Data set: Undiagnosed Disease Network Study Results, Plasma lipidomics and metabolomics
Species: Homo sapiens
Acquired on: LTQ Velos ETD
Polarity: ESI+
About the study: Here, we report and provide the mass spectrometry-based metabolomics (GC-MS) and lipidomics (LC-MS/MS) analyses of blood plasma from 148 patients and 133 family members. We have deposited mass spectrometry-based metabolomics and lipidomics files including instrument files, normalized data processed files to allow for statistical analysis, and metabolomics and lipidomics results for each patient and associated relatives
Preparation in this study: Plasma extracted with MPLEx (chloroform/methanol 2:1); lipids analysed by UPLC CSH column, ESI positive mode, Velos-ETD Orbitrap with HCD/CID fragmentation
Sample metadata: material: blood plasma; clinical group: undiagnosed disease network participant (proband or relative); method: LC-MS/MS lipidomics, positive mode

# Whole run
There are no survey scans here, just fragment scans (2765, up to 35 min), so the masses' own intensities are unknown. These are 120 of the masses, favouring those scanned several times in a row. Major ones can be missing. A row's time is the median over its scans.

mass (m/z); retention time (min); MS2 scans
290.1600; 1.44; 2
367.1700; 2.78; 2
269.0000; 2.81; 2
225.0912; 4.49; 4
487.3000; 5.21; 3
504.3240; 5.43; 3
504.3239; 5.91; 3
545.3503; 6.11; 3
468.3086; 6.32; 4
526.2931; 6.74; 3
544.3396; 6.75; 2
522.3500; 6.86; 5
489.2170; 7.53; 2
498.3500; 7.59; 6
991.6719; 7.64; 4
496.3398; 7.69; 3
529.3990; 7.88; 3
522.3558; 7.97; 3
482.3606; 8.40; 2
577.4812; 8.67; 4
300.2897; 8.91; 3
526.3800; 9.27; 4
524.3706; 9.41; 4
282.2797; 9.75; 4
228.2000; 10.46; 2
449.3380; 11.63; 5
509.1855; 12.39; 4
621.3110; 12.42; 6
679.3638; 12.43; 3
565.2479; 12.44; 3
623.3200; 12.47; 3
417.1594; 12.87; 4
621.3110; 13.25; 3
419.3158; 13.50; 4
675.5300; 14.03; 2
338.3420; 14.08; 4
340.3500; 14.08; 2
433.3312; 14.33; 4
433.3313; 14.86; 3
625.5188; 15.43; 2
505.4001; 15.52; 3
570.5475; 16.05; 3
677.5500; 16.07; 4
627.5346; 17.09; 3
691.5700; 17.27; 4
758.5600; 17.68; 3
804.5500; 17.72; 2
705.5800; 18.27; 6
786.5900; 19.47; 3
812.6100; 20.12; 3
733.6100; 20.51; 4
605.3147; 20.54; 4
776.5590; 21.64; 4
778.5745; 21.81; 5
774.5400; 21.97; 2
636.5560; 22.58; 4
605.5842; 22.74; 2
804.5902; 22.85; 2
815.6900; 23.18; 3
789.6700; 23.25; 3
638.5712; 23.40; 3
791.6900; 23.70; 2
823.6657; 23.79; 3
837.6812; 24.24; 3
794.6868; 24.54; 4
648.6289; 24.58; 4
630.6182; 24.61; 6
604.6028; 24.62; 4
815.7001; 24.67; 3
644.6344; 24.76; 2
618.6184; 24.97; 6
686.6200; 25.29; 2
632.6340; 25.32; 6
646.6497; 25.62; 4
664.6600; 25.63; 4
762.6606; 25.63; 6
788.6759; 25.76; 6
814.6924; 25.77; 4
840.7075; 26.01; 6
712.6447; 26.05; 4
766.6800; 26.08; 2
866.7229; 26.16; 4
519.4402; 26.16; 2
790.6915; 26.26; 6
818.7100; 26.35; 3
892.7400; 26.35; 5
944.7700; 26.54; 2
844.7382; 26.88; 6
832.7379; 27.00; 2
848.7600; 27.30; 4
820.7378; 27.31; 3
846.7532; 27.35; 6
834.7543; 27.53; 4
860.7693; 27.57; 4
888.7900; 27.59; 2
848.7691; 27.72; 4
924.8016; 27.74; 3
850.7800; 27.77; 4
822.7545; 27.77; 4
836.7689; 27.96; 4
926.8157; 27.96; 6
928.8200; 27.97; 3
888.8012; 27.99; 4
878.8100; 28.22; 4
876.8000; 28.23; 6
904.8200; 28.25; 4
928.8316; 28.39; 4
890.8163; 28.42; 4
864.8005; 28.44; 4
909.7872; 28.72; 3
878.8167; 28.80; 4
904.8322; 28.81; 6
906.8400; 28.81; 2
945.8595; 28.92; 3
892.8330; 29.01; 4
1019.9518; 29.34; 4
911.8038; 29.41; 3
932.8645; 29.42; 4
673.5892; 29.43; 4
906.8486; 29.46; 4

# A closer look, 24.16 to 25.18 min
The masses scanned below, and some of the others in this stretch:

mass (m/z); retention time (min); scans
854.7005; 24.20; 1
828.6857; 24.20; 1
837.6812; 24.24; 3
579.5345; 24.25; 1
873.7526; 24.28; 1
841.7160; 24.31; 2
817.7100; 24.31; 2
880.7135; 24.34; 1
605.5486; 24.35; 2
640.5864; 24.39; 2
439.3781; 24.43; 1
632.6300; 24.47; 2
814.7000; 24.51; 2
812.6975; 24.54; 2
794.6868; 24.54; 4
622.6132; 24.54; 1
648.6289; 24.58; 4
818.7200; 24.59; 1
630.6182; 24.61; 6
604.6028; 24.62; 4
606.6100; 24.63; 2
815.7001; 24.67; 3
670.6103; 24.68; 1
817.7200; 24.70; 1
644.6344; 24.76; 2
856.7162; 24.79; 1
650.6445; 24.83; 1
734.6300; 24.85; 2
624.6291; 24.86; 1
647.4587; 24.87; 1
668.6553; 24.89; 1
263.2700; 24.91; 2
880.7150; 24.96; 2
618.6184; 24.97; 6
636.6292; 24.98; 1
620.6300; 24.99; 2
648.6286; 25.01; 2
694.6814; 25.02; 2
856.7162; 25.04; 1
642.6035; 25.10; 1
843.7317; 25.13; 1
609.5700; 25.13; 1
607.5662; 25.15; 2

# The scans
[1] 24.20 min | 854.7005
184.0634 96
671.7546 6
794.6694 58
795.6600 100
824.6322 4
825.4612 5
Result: Tentative composition C50H97NO7P+. This scan alone may not settle the call.

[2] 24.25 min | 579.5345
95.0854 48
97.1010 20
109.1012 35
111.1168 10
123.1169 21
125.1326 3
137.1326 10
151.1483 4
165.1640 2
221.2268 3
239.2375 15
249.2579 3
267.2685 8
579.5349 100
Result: Ion formula C37H71O4+; adduct and structure open.
Peaks: 95.0854 = C7H11+ | 97.1010 = C7H13+ | 109.1012 = C8H13+ | 111.1168 = C8H15+ | 123.1169 = C9H15+ | 125.1326 = C9H17+ | 137.1326 = C10H17+ | 151.1483 = C11H19+ | 165.1640 = C12H21+ | 221.2268 = C16H29+ | 239.2375 = C16H31O+ | 249.2579 = C18H33+ | 267.2685 = C18H35O+ | 579.5349 = precursor

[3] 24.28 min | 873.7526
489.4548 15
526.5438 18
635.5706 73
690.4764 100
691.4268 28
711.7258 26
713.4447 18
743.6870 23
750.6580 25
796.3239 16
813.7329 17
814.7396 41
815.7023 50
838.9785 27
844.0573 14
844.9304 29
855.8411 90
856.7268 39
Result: Losses from the precursor: NH3 to 856.7268, C2H4O2 to 813.7329.

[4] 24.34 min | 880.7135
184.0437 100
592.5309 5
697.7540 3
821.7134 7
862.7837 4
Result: Tentative composition C52H99NO7P+. This scan alone may not settle the call.
Peaks: 592.5309 = C37H70NO4+ | 821.7134 = C51H98O5P+ (loss of CHNO2)

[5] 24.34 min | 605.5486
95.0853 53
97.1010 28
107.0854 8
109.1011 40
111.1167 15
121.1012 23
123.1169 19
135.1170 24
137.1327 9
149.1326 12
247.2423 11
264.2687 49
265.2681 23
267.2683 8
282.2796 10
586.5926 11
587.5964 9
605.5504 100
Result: Likely formula C39H74O5 ([M+H-H2O]+, ion C39H73O4+). This scan alone may not settle the call.
Peaks: 95.0853 = C7H11+ | 97.1010 = C7H13+ | 107.0854 = C8H11+ | 109.1011 = C8H13+ | 111.1167 = C8H15+ | 121.1012 = C9H13+ | 123.1169 = C9H15+ | 135.1170 = C10H15+ | 137.1327 = C10H17+ | 149.1326 = C11H17+ | 247.2423 = C18H31+ | 267.2683 = C18H35O+ | 605.5504 = precursor

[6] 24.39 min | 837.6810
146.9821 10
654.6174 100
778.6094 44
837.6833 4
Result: Likely the lipid SM 42:1;O2 (C47H95N2O6P, [M+Na]+).
Peaks: 146.9821 = C2H5NaO4P+ | 778.6094 = C44H86NNaO6P+ (loss of C3H9N) | 837.6833 = precursor

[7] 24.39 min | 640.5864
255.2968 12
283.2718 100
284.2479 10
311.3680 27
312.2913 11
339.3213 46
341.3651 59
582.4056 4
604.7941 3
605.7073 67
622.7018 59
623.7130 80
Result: Tentative composition C39H78NO5+. Much of the strong signal is not assigned to this ion.

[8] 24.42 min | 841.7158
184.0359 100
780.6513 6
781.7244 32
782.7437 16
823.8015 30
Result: Tentative composition C49H98N2O6P+. This scan alone may not settle the call.

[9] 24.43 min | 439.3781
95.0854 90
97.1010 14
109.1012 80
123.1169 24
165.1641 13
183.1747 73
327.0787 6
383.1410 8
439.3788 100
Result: Tentative composition C27H51O4+. Class: Glycerolipids.
Peaks: 95.0854 = C7H11+ | 97.1010 = C7H13+ | 109.1012 = C8H13+ | 123.1169 = C9H15+ | 165.1641 = C12H21+ | 183.1747 = C12H23O+ | 439.3788 = precursor

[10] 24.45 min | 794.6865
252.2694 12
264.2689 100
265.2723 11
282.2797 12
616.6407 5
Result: Likely formula C48H93NO8 ([M+H-H2O]+, ion C48H92NO7+).
Peaks: 252.2694 = C17H34N+ | 264.2689 = C18H34N+ | 282.2797 = C18H36NO+ | 616.6407 = C42H82NO+ (loss of C6H10O6)

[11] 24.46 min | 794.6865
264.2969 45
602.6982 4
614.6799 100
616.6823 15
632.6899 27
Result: Tentative composition C48H92NO7+. This scan alone may not settle the call.

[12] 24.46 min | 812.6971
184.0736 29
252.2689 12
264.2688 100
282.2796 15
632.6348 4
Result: The fragments point to hexosylceramide: HexCer 18:1;O2/24:0, C48H93NO8, [M+H]+.
Peaks: 252.2689 = C17H34N+ | 264.2688 = C18H34N+ | 282.2796 = C18H36NO+ | 632.6348 = C42H82NO2+ (loss of C6H12O6)

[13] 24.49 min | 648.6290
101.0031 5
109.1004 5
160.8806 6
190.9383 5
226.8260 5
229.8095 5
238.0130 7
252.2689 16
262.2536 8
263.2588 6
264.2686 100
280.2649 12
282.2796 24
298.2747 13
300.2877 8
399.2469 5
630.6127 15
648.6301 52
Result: The fragments point to ceramide: Cer 18:1;O2/24:1, C42H81NO3, [M+H]+. Double-bond positions are not determined.
Peaks: 109.1004 = C8H13+ | 252.2689 = C17H34N+ | 262.2536 = C18H32N+ | 264.2686 = C18H34N+ | 280.2649 = C18H34NO+ | 282.2796 = C18H36NO+ | 298.2747 = C18H36NO2+ | 648.6301 = precursor

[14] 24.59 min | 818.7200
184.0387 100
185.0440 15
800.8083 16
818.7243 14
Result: Tentative composition C47H98N2O6P+. The selected precursor is its M+1 isotope peak.

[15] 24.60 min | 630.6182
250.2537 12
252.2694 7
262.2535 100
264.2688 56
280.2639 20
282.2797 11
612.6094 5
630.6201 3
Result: Appears at about the same time as scan 13, and the two masses fit one molecule, C42H81NO3, as [M+H]+ there and [M+H-H2O]+ here. Level 3: Cer 42:2;O2 | C42H81NO3 | [M+H-H2O]+. Only the total of carbons and double bonds is known.
Peaks: 250.2537 = C17H32N+ | 252.2694 = C17H34N+ | 262.2535 = C18H32N+ | 264.2688 = C18H34N+ | 280.2639 = C18H34NO+ | 282.2797 = C18H36NO+ | 612.6094 = C42H78NO+ (loss of H2O) | 630.6201 = precursor

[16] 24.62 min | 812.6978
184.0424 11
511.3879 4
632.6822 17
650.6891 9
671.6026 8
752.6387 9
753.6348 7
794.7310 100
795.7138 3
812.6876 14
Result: Tentative composition C48H94NO8+. This scan alone may not settle the call. Much of the strong signal is not assigned to this ion.

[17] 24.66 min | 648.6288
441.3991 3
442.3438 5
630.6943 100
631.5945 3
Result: Tentative composition C42H82NO3+. This scan alone may not settle the call.

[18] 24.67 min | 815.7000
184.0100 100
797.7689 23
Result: Tentative composition C47H96N2O6P+.

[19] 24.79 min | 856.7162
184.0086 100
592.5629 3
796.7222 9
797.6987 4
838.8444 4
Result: Ion formula C50H99NO7P+; adduct and structure open. This scan alone may not settle the call.

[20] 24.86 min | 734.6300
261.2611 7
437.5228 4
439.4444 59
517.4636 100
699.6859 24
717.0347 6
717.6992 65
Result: Ion formula C45H84NO6+; adduct and structure open. This scan alone may not settle the call. Much of the strong signal is not assigned to this ion.

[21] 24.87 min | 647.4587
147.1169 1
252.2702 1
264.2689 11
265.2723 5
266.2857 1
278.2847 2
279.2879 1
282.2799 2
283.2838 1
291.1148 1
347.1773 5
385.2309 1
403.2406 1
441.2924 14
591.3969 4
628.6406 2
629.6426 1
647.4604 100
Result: Likely formula C42H63O3P ([M+H]+, ion C42H64O3P+).
Peaks: 147.1169 = C11H15+ | 291.1148 = C16H20O3P+ | 347.1773 = C20H28O3P+ | 403.2406 = C24H36O3P+ | 591.3969 = C38H56O3P+ (loss of C4H8) | 647.4604 = precursor

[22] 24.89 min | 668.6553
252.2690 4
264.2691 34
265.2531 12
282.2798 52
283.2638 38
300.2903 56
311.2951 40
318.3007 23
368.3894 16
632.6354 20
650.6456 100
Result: Likely the lipid Cer 42:0;O3 (C42H85NO4, [M+H]+).
Peaks: 264.2691 = C18H34N+ | 265.2531 = C18H33O+ | 282.2798 = C18H36NO+ | 283.2638 = C18H35O2+ | 300.2903 = C18H38NO2+ | 311.2951 = C20H39O2+ | 318.3007 = C18H40NO3+ | 368.3894 = C24H50NO+ | 632.6354 = C42H82NO2+ (loss of 2 H2O) | 650.6456 = C42H84NO3+ (loss of H2O)

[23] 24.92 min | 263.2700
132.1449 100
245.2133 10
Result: Tentative composition C14H35N2O2+. This scan alone may not settle the call. Much of the strong signal is not assigned to this ion.

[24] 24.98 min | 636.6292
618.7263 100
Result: Tentative composition C41H82NO3+. Much of the strong signal is not assigned to this ion.

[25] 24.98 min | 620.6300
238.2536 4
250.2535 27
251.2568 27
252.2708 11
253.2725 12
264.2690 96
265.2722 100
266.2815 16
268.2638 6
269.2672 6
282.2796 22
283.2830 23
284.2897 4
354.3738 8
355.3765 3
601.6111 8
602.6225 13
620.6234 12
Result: Reads as inorganic or metal-containing ion. This scan alone may not settle the call.

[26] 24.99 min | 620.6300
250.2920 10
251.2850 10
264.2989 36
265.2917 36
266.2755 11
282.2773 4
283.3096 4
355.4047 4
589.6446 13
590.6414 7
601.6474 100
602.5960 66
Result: Reads as inorganic or metal-containing ion. This scan alone may not settle the call.

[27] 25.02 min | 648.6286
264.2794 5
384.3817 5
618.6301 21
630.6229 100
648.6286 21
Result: Tentative composition C42H82NO3+.

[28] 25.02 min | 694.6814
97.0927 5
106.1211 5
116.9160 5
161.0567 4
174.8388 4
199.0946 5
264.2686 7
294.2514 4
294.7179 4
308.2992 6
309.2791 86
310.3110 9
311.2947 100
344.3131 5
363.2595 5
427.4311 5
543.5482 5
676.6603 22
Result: Candidate ion formulas, none certain: C43H88N3O3+, score 0.31.

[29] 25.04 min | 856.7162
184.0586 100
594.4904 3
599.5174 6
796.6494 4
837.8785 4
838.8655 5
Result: Tentative composition C50H99NO7P+. This scan alone may not settle the call.

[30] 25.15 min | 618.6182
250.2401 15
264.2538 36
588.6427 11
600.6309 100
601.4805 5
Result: Ion formula C41H80NO2+; adduct and structure open. This scan alone may not settle the call. Much of the strong signal is not assigned to this ion.

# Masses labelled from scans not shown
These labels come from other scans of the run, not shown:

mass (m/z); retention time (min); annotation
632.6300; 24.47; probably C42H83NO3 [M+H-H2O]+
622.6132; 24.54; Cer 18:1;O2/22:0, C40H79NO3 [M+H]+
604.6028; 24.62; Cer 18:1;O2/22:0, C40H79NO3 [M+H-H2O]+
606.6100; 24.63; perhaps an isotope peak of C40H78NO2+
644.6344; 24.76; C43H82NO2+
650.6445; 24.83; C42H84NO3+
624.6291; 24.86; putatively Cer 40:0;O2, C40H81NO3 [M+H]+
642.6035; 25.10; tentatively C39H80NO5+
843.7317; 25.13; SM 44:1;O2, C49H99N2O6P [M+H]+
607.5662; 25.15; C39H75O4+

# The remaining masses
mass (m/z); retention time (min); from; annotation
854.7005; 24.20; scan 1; tentatively C50H97NO7P+
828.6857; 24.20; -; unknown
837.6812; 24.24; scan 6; likely SM 42:1;O2, C47H95N2O6P [M+Na]+
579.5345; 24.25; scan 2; C37H71O4+
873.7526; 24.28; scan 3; unknown
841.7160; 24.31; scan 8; tentatively C49H98N2O6P+
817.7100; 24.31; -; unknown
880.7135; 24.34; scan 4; tentatively C52H99NO7P+
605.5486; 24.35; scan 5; probably C39H74O5 [M+H-H2O]+
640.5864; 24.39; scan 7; tentatively C39H78NO5+ (the spectrum may be mixed)
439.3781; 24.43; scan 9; tentatively C27H51O4+
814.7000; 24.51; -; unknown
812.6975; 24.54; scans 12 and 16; HexCer 18:1;O2/24:0, C48H93NO8 [M+H]+
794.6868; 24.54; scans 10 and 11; probably C48H93NO8 [M+H-H2O]+
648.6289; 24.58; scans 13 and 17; Cer 18:1;O2/24:1, C42H81NO3 [M+H]+
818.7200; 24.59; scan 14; perhaps an isotope peak of C47H98N2O6P+
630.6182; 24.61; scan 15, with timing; probably [M+H-H2O]+ of the molecule that gives 648.6289 (Cer 18:1;O2/24:1)
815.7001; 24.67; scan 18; tentatively C47H96N2O6P+
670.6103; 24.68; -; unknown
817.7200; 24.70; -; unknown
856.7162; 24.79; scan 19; probably C50H99NO7P+
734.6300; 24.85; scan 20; probably C45H84NO6+ (the spectrum may be mixed)
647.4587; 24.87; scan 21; probably C42H63O3P [M+H]+
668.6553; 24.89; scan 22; likely Cer 42:0;O3, C42H85NO4 [M+H]+
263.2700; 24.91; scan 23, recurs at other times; tentatively C14H35N2O2+ (the spectrum may be mixed) (perhaps background, or a peak's tail)
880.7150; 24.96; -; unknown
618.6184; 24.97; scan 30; probably C41H80NO2+ (the spectrum may be mixed)
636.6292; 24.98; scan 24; tentatively C41H82NO3+ (the spectrum may be mixed)
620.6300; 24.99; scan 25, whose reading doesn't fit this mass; unknown
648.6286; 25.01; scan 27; tentatively C42H82NO3+
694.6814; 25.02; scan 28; unknown
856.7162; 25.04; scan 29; tentatively C50H99NO7P+
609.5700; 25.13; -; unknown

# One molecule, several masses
- At 24.58 min, 2 masses probably come from one molecule, Cer 18:1;O2/24:1 (C42H81NO3): 648.6289 [M+H]+ and 630.6182 [M+H-H2O]+.